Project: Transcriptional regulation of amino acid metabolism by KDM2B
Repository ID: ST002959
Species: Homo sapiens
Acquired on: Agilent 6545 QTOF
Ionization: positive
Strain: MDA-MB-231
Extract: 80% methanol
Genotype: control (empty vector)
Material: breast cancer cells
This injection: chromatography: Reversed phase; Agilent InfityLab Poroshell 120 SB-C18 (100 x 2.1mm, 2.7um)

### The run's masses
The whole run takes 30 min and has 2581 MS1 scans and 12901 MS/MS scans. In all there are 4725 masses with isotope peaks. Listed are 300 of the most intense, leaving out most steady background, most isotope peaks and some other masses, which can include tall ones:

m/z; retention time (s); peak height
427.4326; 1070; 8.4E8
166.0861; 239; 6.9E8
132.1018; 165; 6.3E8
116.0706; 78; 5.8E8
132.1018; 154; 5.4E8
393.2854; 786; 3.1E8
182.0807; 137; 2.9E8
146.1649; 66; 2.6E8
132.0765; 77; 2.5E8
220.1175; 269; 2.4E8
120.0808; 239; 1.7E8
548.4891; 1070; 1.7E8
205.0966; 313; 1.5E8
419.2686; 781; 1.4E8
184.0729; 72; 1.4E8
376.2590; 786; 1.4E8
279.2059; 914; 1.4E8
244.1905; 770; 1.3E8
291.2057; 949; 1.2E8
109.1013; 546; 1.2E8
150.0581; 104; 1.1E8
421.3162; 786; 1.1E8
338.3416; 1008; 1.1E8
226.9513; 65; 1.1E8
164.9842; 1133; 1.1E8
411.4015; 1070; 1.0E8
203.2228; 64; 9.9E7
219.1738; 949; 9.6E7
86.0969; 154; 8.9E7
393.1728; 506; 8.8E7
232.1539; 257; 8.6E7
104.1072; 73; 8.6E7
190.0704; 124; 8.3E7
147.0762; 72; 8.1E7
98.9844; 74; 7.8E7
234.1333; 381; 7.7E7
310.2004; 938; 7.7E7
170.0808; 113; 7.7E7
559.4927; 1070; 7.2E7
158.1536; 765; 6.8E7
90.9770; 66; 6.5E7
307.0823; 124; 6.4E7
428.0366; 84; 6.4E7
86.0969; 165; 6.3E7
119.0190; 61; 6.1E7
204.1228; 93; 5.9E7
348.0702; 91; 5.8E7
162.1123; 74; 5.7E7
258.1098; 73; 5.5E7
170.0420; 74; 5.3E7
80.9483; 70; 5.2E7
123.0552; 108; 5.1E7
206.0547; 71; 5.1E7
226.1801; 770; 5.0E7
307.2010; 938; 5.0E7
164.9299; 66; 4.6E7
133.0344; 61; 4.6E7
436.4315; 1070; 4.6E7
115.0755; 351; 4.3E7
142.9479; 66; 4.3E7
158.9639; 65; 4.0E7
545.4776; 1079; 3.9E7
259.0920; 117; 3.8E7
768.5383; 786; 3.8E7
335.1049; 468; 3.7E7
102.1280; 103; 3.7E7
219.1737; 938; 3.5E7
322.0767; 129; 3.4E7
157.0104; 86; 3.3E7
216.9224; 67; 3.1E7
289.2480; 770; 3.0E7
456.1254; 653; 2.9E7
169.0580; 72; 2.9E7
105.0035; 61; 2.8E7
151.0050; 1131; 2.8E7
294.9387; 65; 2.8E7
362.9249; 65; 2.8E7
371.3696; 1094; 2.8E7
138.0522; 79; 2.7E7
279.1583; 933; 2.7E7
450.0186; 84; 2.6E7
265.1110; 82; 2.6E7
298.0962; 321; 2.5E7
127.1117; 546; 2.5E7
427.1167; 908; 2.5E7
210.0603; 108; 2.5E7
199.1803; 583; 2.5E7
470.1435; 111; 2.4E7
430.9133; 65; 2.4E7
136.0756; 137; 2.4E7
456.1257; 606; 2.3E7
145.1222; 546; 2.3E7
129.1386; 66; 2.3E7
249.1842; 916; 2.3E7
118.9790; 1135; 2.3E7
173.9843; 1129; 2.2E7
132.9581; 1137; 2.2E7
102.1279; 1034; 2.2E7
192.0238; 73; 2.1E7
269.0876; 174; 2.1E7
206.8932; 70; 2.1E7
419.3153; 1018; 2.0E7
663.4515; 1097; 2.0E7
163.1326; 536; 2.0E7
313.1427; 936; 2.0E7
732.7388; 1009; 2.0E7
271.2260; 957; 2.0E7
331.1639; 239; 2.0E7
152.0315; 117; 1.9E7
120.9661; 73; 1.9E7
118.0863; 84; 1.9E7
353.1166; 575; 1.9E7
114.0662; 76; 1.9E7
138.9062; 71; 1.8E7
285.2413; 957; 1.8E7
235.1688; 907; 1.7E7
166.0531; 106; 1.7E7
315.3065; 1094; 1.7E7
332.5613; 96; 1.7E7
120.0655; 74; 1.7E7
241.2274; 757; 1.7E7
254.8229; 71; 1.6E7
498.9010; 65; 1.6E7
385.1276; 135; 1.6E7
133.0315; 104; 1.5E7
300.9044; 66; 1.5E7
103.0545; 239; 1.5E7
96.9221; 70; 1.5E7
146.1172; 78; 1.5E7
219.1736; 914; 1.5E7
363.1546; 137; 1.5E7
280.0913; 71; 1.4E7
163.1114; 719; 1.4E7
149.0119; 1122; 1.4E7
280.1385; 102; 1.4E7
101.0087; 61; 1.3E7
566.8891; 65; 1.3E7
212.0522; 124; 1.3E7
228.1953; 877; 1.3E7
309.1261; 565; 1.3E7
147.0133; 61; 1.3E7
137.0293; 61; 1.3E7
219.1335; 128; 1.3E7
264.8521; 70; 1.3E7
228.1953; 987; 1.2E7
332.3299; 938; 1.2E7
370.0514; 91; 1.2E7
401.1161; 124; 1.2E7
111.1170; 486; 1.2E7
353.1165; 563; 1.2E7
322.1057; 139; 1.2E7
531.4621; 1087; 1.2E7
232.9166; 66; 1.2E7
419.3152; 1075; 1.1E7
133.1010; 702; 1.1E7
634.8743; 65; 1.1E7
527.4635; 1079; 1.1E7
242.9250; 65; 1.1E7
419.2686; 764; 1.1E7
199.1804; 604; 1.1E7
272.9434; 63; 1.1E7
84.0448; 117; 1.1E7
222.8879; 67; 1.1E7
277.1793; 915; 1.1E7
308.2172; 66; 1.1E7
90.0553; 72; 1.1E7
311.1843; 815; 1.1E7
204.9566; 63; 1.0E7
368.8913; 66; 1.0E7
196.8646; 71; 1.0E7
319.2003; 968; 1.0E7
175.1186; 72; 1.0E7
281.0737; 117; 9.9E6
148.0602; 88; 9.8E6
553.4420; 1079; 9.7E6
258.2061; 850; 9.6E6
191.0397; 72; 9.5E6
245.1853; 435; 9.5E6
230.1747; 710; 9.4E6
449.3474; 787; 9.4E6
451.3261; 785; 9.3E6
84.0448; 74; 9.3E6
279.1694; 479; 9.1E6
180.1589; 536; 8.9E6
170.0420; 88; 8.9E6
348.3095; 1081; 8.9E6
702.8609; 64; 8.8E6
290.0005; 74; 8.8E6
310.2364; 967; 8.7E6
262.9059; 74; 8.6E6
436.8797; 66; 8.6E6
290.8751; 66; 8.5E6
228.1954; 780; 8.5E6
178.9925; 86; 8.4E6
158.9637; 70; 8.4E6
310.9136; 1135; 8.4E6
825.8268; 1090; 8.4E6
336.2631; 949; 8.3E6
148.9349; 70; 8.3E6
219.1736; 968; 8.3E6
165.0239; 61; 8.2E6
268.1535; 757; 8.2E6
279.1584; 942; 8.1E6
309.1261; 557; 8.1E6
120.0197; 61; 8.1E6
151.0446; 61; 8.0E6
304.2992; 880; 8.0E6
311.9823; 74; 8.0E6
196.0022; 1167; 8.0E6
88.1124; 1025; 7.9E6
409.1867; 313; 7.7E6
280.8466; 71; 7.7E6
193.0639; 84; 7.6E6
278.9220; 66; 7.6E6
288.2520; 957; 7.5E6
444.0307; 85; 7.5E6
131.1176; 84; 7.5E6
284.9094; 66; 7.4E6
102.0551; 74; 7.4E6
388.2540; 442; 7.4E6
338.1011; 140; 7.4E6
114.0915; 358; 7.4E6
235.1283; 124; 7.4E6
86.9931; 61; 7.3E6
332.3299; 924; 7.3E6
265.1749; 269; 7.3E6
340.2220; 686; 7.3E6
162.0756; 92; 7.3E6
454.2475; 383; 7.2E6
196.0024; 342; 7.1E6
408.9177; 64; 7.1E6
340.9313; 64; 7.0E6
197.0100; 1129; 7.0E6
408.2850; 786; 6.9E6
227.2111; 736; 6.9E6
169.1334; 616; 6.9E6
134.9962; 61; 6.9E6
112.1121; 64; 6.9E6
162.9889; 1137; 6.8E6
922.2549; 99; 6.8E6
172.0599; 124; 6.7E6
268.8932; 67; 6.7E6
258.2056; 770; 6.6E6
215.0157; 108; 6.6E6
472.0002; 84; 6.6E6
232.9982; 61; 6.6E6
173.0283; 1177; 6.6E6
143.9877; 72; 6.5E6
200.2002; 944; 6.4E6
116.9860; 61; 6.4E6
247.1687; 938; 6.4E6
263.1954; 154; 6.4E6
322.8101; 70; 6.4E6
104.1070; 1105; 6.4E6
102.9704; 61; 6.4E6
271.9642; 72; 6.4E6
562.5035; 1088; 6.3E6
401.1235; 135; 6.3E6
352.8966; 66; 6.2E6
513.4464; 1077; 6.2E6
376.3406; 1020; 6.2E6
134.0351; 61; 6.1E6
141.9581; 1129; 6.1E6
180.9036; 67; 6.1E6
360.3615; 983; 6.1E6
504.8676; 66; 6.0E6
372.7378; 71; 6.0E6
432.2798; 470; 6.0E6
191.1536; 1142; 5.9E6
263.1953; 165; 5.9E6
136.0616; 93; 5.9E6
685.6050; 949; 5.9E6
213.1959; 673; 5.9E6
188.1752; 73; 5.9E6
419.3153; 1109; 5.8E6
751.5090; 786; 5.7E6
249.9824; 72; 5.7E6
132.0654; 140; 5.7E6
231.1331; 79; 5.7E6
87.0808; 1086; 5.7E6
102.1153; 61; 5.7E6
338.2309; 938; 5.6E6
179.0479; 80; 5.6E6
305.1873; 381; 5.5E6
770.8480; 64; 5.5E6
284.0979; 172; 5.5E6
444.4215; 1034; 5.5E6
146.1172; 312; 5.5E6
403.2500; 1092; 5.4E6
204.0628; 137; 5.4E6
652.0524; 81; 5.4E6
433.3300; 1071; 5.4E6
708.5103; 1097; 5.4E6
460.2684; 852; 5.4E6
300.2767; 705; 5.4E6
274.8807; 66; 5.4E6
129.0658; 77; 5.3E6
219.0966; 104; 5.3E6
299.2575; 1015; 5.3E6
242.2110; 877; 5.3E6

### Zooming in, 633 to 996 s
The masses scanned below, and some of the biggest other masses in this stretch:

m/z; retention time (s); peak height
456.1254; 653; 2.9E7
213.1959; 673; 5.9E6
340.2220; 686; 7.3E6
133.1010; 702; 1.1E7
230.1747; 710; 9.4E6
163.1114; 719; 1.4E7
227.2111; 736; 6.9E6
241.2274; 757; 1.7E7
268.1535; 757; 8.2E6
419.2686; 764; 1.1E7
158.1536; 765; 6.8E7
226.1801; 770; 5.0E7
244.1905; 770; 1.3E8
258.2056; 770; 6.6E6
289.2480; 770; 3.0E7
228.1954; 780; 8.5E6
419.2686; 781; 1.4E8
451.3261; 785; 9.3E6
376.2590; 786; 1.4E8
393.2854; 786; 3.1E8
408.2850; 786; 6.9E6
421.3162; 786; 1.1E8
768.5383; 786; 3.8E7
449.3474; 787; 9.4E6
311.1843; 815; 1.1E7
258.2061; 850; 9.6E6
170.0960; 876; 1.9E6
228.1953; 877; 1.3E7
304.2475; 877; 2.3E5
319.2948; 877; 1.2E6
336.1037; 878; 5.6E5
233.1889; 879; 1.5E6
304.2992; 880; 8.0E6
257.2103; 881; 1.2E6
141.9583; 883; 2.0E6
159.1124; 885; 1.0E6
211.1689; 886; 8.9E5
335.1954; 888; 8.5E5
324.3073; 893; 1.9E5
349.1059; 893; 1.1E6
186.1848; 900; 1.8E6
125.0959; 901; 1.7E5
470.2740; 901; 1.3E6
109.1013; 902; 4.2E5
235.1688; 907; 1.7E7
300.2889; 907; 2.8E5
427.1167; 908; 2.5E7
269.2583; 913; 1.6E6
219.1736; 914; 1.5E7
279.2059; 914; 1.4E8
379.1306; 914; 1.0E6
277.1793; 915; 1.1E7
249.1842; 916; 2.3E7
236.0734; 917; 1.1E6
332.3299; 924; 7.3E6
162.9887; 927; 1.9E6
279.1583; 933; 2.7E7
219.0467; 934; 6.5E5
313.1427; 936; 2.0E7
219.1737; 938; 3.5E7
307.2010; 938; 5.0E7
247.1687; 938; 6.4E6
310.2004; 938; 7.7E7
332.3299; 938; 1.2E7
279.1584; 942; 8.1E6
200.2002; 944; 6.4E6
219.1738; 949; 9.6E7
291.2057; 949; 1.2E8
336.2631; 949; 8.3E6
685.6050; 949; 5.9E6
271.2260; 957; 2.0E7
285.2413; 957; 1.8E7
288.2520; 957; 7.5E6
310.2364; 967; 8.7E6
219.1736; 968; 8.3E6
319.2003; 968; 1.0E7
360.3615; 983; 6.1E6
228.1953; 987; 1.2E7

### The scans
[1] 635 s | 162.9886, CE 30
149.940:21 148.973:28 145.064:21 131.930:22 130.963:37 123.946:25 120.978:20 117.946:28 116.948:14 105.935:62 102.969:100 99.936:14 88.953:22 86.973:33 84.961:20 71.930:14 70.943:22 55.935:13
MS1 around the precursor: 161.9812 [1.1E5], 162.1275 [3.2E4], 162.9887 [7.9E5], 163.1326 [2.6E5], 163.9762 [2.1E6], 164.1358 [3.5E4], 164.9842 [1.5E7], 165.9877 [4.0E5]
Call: Reads as inorganic or metal-containing ion. Confidence 0.80.

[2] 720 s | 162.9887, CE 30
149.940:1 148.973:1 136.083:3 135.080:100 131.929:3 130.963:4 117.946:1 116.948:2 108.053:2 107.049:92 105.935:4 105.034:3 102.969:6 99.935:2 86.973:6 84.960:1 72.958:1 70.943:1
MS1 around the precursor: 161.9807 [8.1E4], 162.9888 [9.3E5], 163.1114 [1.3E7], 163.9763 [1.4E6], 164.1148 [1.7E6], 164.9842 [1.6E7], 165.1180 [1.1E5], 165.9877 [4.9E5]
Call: Reads as inorganic or metal-containing ion. A better scan would help confirm this. Confidence 0.78. The spectrum may be mixed.

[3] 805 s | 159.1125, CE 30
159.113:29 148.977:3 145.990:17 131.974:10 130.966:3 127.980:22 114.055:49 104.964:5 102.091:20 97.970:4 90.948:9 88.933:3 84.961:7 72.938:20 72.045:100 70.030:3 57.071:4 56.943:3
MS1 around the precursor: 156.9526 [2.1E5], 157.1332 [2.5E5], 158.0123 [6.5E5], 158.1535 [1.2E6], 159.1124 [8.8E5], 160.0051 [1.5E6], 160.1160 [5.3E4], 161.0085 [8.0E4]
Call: Tentatively N,N-dimethylmorpholine-4-carboxamide, CN(C)C(=O)N1CCOCC1 (C7H14N2O2, [M+H]+). Confidence 0.54.
Ranked candidates for C7H14N2O2 [M+H]+: N,N-dimethylmorpholine-4-carboxamide, CN(C)C(=O)N1CCOCC1: 0.54; something else: 0.46
Fragment ions: 72.045 = C3H6NO+ loss of C4H9NO; 102.091 = C5H12NO+ loss of C2H3NO; 114.055 = C5H8NO2+ loss of C2H7N; 159.113 = C7H15N2O2+ (precursor)

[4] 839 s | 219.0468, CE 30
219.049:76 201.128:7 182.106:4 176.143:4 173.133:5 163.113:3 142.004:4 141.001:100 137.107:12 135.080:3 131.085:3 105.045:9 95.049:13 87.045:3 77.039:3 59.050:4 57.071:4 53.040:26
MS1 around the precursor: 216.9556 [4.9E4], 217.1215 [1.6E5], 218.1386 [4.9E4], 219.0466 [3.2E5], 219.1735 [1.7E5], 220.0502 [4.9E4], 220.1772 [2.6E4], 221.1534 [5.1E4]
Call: Diphenylsulfone, O=S(=O)(c1ccccc1)c1ccccc1; C12H10O2S, [M+H]+. No standard was run. Confidence 0.90.
Ranked candidates for C12H10O2S [M+H]+: Diphenylsulfone, O=S(=O)(c1ccccc1)c1ccccc1: 0.90; something else: 0.10
Fragment ions: 53.040 = C4H5+; 95.049 = C6H7O+; 141.001 = C6H5O2S+ (piece *S(=O)(=O)c1ccccc1); 219.049 = C12H11O2S+ (precursor)

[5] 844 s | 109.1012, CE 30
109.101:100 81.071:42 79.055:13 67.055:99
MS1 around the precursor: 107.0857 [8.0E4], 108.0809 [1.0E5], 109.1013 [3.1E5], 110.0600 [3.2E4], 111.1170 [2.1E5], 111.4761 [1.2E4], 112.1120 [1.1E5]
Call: The ion is C8H13+. Confidence 1.00.
Fragment ions: 67.055 = C5H7+ loss of C3H6; 79.055 = C6H7+ loss of C2H6; 81.071 = C6H9+ loss of C2H4; 109.101 = C8H13+ (precursor)

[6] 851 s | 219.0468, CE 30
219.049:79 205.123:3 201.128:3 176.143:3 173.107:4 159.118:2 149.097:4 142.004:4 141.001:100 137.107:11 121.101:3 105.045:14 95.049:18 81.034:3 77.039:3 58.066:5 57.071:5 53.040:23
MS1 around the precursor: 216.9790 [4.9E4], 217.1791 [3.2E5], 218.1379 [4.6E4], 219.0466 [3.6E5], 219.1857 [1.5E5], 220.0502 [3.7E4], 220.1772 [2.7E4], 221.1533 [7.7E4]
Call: Diphenylsulfone, O=S(=O)(c1ccccc1)c1ccccc1; C12H10O2S, [M+H]+. No standard was run. Confidence 0.91. Class: Benzene and substituted derivatives.
Ranked candidates for C12H10O2S [M+H]+: Diphenylsulfone, O=S(=O)(c1ccccc1)c1ccccc1: 0.91; something else: 0.09
Fragment ions: 53.040 = C4H5+; 95.049 = C6H7O+; 141.001 = C6H5O2S+ (piece *S(=O)(=O)c1ccccc1); 219.049 = C12H11O2S+ (precursor)

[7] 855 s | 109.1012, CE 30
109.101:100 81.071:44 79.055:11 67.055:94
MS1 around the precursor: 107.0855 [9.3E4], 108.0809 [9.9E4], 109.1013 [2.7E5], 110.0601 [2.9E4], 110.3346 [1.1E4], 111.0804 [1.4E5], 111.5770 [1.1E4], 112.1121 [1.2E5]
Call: The ion is C8H13+. Possibly formed in the source. Confidence 1.00.
Fragment ions: 67.055 = C5H7+ loss of C3H6; 79.055 = C6H7+ loss of C2H6; 81.071 = C6H9+ loss of C2H4; 109.101 = C8H13+ (precursor)

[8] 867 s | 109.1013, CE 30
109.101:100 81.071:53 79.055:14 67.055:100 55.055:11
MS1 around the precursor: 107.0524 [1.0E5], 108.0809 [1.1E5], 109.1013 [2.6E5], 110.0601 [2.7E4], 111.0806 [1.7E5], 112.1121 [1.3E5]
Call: The ion is C8H13+. Confidence 1.00.
Fragment ions: 55.055 = C4H7+ loss of C4H6; 67.055 = C5H7+ loss of C3H6; 79.055 = C6H7+ loss of C2H6; 81.071 = C6H9+ loss of C2H4; 109.101 = C8H13+ (precursor)

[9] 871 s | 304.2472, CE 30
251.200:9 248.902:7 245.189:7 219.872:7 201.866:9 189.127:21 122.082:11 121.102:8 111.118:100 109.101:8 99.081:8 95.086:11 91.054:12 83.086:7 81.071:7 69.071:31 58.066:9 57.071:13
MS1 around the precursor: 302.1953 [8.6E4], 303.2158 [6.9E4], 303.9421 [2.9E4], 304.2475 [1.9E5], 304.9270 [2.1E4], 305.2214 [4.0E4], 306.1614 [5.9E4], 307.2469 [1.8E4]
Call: Ion C16H34NO4+, likely [M+NH4]+ of C16H30O4; structure open. Confidence 0.91.
Ranked candidates for C16H30O4 [M+NH4]+: 2,2,4-Trimethyl-1,3-pentadienol diisobutyrate, CC(C)C(=O)OCC(C)(C)C(OC(=O)C(C)C)C(C)C: 0.12; something else: 0.88
Fragment ions: 57.071 = C4H9+; 69.071 = C5H9+; 81.071 = C6H9+; 83.086 = C6H11+; 91.054 = C7H7+; 95.086 = C7H11+; 99.081 = C6H11O+; 109.101 = C8H13+; 111.118 = C8H15+; 121.102 = C9H13+

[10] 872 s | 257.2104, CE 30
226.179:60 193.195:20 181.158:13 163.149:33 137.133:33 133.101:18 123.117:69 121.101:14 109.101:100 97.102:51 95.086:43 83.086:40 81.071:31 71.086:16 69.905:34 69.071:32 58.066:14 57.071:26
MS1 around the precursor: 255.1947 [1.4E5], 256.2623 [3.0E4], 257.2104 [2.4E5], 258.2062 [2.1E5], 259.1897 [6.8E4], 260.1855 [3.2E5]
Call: Ion C15H29O3+, likely [M+H]+ of C15H28O3; structure open. Confidence 0.92.
Fragment ions: 57.071 = C4H9+; 69.071 = C5H9+; 71.086 = C5H11+; 81.071 = C6H9+; 83.086 = C6H11+; 95.086 = C7H11+; 97.102 = C7H13+; 109.101 = C8H13+; 121.101 = C9H13+; 123.117 = C9H15+; 133.101 = C10H13+; 137.133 = C10H17+; 163.149 = C12H19+; 181.158 = C12H21O+ loss of C3H8O2; 193.195 = C14H25+ loss of CH2O2 + H2O

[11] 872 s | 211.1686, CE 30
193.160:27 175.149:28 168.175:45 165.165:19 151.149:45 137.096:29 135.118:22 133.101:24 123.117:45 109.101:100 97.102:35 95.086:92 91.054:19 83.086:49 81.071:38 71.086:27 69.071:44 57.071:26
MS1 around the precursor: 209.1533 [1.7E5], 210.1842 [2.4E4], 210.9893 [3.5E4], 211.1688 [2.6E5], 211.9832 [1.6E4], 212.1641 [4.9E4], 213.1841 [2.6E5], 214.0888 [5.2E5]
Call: The ion is C13H23O2+. Confidence 0.98.
Fragment ions: 57.071 = C4H9+; 69.071 = C5H9+; 71.086 = C5H11+; 81.071 = C6H9+; 83.086 = C6H11+; 91.054 = C7H7+; 95.086 = C7H11+; 97.102 = C7H13+; 109.101 = C8H13+; 123.117 = C9H15+ loss of C4H8O2; 133.101 = C10H13+; 135.118 = C10H15+ loss of C3H8O2; 137.096 = C9H13O+ loss of C4H10O; 151.149 = C11H19+ loss of C2H4O2; 165.165 = C12H21+ loss of CH2O2; 175.149 = C13H19+ loss of 2 H2O; 193.160 = C13H21O+ loss of H2O

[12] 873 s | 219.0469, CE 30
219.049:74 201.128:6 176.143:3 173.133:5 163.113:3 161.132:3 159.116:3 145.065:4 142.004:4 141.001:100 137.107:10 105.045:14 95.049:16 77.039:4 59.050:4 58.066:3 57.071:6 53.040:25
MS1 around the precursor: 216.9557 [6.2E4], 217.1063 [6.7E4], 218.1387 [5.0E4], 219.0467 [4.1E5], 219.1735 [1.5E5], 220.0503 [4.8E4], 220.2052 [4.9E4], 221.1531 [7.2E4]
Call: Diphenylsulfone, O=S(=O)(c1ccccc1)c1ccccc1; C12H10O2S, [M+H]+. No standard was run. Confidence 0.90.
Ranked candidates for C12H10O2S [M+H]+: Diphenylsulfone, O=S(=O)(c1ccccc1)c1ccccc1: 0.90; something else: 0.10
Fragment ions: 53.040 = C4H5+; 95.049 = C6H7O+; 141.001 = C6H5O2S+ (piece *S(=O)(=O)c1ccccc1); 145.065 = C10H9O+ loss of C2H2OS; 219.049 = C12H11O2S+ (precursor)

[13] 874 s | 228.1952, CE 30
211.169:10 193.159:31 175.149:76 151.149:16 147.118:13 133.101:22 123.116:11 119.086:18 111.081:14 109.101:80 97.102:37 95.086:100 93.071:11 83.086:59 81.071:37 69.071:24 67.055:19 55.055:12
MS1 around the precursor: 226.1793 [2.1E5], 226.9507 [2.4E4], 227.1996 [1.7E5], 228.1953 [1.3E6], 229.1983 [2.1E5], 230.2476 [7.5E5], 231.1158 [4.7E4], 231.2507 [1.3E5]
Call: The ion is C13H26NO2+. Confidence 1.00.
Fragment ions: 55.055 = C4H7+; 67.055 = C5H7+; 69.071 = C5H9+; 81.071 = C6H9+; 83.086 = C6H11+; 93.071 = C7H9+; 95.086 = C7H11+; 97.102 = C7H13+; 109.101 = C8H13+; 111.081 = C7H11O+; 119.086 = C9H11+; 123.116 = C9H15+; 133.101 = C10H13+; 147.118 = C11H15+; 151.149 = C11H19+ loss of C2H7NO2; 175.149 = C13H19+ loss of 2 H2O + NH3; 193.159 = C13H21O+ loss of H2O + NH3

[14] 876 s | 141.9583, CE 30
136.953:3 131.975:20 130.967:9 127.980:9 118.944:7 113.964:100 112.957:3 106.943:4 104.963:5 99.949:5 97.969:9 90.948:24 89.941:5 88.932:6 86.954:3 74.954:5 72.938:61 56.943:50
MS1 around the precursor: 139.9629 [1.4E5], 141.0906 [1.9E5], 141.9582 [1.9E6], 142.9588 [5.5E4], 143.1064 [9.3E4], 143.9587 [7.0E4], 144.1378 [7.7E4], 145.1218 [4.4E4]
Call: Reads as inorganic or metal-containing ion. Confidence 0.80.

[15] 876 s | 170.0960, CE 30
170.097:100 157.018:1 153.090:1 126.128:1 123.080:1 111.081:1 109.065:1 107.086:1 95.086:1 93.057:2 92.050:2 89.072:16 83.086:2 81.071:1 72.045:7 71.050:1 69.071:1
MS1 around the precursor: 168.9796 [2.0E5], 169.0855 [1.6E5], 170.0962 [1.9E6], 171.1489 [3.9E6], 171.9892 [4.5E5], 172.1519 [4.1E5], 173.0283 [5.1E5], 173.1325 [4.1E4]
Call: The ion is C12H12N+.

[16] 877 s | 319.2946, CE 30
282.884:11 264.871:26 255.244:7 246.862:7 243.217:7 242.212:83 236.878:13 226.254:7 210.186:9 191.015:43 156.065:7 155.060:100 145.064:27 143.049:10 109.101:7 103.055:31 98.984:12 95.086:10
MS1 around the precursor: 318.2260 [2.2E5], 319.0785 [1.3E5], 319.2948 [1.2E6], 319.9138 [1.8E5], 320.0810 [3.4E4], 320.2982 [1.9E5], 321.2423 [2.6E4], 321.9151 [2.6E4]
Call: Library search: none. No formula scored well. By mass alone: 109.101 C8H13+, 103.055 C8H7+, 95.086 C7H11+.

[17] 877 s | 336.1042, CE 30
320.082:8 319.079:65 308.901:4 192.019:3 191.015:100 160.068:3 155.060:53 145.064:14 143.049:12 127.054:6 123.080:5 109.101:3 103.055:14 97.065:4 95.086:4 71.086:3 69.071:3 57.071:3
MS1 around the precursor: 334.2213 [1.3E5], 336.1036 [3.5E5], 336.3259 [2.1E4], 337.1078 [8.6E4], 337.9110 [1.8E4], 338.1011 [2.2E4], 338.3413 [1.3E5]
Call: Ion C20H18NO2S+, likely [M+NH4]+ of C20H14O2S; structure open.

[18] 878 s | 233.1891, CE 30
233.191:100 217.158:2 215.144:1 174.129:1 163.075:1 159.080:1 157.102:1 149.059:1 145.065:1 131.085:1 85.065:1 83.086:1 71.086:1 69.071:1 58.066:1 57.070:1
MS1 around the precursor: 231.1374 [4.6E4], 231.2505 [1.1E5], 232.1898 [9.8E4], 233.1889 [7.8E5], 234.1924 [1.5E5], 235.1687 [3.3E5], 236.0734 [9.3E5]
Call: Ion formula probably C16H25O+.

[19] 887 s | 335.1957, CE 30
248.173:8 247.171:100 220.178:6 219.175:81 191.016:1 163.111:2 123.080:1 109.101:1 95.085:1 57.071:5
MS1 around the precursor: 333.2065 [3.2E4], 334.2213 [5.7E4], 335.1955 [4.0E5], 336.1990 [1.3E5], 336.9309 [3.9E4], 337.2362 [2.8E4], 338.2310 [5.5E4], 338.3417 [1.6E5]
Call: Best formula C18H26N2O4 as [M+H]+; not identified further.
Fragment ions: 57.071 = C4H9+; 219.175 = C15H23O+; 247.171 = C16H23O2+ loss of C2H4N2O2

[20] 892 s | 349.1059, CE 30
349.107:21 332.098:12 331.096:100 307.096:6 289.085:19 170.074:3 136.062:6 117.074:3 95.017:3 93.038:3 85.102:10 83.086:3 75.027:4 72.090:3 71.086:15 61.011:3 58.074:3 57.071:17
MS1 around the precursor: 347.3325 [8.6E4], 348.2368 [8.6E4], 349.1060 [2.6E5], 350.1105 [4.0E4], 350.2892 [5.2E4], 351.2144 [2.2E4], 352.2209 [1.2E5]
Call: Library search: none. No formula scored well. By mass alone: 136.062 C5H6N5+, 85.102 C6H13+, 71.086 C5H11+.

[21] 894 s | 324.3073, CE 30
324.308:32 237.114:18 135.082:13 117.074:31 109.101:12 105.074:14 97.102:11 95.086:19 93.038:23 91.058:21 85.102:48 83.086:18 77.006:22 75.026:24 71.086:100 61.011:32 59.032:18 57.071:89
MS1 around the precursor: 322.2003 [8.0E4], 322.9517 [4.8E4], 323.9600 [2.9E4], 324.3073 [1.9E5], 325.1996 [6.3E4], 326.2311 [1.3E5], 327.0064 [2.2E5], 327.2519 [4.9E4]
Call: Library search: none. No formula scored well. By mass alone: 109.101 C8H13+, 97.102 C7H13+, 95.086 C7H11+, 85.102 C6H13+, 83.086 C6H11+, 71.086 C5H11+.

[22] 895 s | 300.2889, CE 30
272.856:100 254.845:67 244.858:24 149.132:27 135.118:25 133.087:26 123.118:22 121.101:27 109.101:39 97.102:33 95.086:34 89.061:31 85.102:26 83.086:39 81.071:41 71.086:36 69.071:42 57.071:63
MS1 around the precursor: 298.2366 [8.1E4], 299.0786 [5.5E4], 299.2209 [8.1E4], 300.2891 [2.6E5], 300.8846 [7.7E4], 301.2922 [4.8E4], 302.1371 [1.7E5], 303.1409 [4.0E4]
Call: Ion C18H38NO2+, likely [M+NH4]+ of C18H34O2; structure open. Confidence 0.99.
Fragment ions: 57.071 = C4H9+; 69.071 = C5H9+; 71.086 = C5H11+; 81.071 = C6H9+; 83.086 = C6H11+; 85.102 = C6H13+; 95.086 = C7H11+; 97.102 = C7H13+; 109.101 = C8H13+; 121.101 = C9H13+; 123.118 = C9H15+; 135.118 = C10H15+; 149.132 = C11H17+

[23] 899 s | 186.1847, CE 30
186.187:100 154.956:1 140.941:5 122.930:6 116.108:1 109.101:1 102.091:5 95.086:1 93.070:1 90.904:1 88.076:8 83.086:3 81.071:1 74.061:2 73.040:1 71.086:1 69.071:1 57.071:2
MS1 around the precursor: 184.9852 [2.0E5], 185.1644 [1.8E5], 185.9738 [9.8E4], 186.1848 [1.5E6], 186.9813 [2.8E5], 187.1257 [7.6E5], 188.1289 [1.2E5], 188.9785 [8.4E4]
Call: Ion C11H24NO+, likely [M+H]+ of C11H23NO; structure open. Confidence 0.97.
Ranked candidates for C11H23NO [M+H]+: undecanamide, CCCCCCCCCCC(N)=O: 0.48; something else: 0.52
Fragment ions: 57.071 = C4H9+; 69.071 = C5H9+; 71.086 = C5H11+; 74.061 = C3H8NO+; 81.071 = C6H9+; 83.086 = C6H11+; 88.076 = C4H10NO+ loss of C7H14; 93.070 = C7H9+; 95.086 = C7H11+; 102.091 = C5H12NO+ loss of C6H12; 109.101 = C8H13+; 116.108 = C6H14NO+ loss of C5H10; 186.187 = C11H24NO+ (precursor)

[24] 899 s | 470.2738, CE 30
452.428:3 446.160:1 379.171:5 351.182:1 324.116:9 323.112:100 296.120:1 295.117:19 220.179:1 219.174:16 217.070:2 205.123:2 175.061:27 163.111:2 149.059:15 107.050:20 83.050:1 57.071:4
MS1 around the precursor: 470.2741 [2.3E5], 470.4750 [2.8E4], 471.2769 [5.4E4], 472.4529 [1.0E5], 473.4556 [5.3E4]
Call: Ion formula probably C24H40NO8+. Much of the strong signal is not assigned to this ion.

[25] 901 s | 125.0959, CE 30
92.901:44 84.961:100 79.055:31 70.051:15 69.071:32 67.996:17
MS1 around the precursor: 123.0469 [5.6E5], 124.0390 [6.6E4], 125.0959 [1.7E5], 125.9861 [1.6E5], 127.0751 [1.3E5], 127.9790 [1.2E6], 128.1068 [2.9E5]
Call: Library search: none. No formula scored well. Losses from the precursor: C2H6O to 79.055. By mass alone: 79.055 C6H7+, 69.071 C5H9+.

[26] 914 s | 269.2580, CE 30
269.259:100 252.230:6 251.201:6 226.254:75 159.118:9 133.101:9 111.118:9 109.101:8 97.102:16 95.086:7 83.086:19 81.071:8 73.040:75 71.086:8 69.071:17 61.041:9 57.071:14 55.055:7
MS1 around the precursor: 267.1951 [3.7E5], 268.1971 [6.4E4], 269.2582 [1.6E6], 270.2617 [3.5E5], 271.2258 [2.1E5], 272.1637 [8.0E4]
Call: Ion C16H33N2O+, likely [M+H]+ of C16H32N2O; structure open. Confidence 0.77.
Fragment ions: 55.055 = C4H7+; 57.071 = C4H9+; 69.071 = C5H9+; 71.086 = C5H11+; 73.040 = C2H5N2O+; 81.071 = C6H9+; 83.086 = C6H11+; 95.086 = C7H11+; 97.102 = C7H13+; 109.101 = C8H13+; 111.118 = C8H15+; 133.101 = C10H13+; 226.254 = C15H32N+ loss of HNCO; 269.259 = C16H33N2O+ (precursor)

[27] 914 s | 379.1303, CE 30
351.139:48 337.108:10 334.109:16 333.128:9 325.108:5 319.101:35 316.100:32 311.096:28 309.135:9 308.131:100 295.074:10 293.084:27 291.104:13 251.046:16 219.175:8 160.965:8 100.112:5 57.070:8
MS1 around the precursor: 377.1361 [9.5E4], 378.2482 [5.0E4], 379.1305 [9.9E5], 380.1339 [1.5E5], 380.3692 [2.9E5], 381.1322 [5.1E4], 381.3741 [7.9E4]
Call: Probably not a sample metabolite as such: iron adduct ion, FeC17H27N2O4+. Confidence 0.75.

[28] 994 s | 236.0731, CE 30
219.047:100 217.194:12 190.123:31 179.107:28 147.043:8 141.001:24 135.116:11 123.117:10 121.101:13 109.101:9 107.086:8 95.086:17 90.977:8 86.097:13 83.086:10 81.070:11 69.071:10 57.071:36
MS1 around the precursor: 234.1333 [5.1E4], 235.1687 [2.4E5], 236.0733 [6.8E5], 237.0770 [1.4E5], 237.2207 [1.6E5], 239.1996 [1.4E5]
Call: Ion formula probably C12H14NO2S+.

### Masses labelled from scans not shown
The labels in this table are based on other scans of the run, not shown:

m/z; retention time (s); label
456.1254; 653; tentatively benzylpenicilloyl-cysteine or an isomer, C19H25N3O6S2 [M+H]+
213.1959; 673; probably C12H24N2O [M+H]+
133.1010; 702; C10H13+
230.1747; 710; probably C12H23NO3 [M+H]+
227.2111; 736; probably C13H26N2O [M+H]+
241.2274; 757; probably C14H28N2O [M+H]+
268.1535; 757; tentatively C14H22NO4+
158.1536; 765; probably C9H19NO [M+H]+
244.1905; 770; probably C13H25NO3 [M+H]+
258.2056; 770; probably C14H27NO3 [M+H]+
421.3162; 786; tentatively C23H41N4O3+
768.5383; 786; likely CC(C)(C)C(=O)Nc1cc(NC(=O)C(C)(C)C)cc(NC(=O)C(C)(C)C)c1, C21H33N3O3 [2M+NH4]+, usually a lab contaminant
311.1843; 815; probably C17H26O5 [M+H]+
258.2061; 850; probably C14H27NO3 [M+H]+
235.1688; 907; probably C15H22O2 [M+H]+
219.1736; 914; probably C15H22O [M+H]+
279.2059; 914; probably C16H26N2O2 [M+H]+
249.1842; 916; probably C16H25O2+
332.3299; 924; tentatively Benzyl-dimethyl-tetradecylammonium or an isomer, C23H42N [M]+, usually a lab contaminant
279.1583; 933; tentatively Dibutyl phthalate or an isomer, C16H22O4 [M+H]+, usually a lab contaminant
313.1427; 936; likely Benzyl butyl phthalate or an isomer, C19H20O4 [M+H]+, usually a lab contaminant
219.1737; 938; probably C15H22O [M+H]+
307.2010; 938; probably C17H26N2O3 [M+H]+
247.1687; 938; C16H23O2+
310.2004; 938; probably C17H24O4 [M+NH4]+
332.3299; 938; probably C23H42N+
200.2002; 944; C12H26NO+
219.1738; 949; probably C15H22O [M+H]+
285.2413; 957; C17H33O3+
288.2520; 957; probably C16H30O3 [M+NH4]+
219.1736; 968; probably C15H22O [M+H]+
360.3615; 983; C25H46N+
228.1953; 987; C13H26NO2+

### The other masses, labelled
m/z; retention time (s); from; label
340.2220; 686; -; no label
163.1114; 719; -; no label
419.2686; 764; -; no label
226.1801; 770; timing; probably [M+H-H2O]+ of the molecule that gives 244.1905 (C13H25NO3)
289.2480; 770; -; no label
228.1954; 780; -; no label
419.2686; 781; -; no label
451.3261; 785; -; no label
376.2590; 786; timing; probably [M+H]+ of the molecule that gives 768.5383 (C21H33N3O3), usually a lab contaminant
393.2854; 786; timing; probably [M+NH4]+ of the molecule that gives 768.5383 (C21H33N3O3), usually a lab contaminant
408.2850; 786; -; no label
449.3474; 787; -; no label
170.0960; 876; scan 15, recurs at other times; probably C12H12N+ (perhaps background, or a peak's tail)
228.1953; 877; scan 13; C13H26NO2+
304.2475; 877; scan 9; probably C16H30O4 [M+NH4]+
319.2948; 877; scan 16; no label
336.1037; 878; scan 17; probably C20H14O2S [M+NH4]+
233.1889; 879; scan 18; tentatively C16H25O+
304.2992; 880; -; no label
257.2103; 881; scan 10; probably C15H28O3 [M+H]+
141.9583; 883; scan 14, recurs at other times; probably an inorganic or metal-containing ion (perhaps background, or a peak's tail)
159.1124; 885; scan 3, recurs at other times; tentatively N,N-dimethylmorpholine-4-carboxamide, C7H14N2O2 [M+H]+ (perhaps background, or a peak's tail)
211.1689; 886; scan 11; C13H23O2+
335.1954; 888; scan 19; probably C18H26N2O4 [M+H]+
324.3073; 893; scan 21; no label
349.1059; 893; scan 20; no label
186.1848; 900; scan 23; probably C11H23NO [M+H]+
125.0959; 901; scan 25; no label
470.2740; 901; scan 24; tentatively C24H40NO8+ (the spectrum may be mixed)
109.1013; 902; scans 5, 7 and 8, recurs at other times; C8H13+ (perhaps background, or a peak's tail)
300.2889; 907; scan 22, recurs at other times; probably C18H34O2 [M+NH4]+ (perhaps background, or a peak's tail)
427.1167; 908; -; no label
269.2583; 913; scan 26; probably C16H32N2O [M+H]+
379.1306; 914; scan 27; probably an iron adduct ion
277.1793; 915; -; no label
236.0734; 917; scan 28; tentatively C12H14NO2S+
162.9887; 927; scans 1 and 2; probably an inorganic or metal-containing ion
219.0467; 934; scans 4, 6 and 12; Diphenylsulfone, C12H10O2S [M+H]+, usually a lab contaminant
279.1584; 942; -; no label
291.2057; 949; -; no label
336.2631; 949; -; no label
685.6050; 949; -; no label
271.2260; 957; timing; probably [M+H]+ of the molecule that gives 288.2520 (C16H30O3)
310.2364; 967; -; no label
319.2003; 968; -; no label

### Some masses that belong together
- At 770 s, 2 masses probably come from one molecule, C13H25NO3: 244.1905 [M+H]+ and 226.1801 [M+H-H2O]+.
- At 786 s, 3 masses probably come from one molecule, likely CC(C)(C)C(=O)Nc1cc(NC(=O)C(C)(C)C)cc(NC(=O)C(C)(C)C)c1 (C21H33N3O3), usually a lab contaminant: 768.5383 [2M+NH4]+, 376.2590 [M+H]+ and 393.2854 [M+NH4]+.
- At 957 s, 2 masses probably come from one molecule, C16H30O3: 288.2520 [M+NH4]+ and 271.2260 [M+H]+.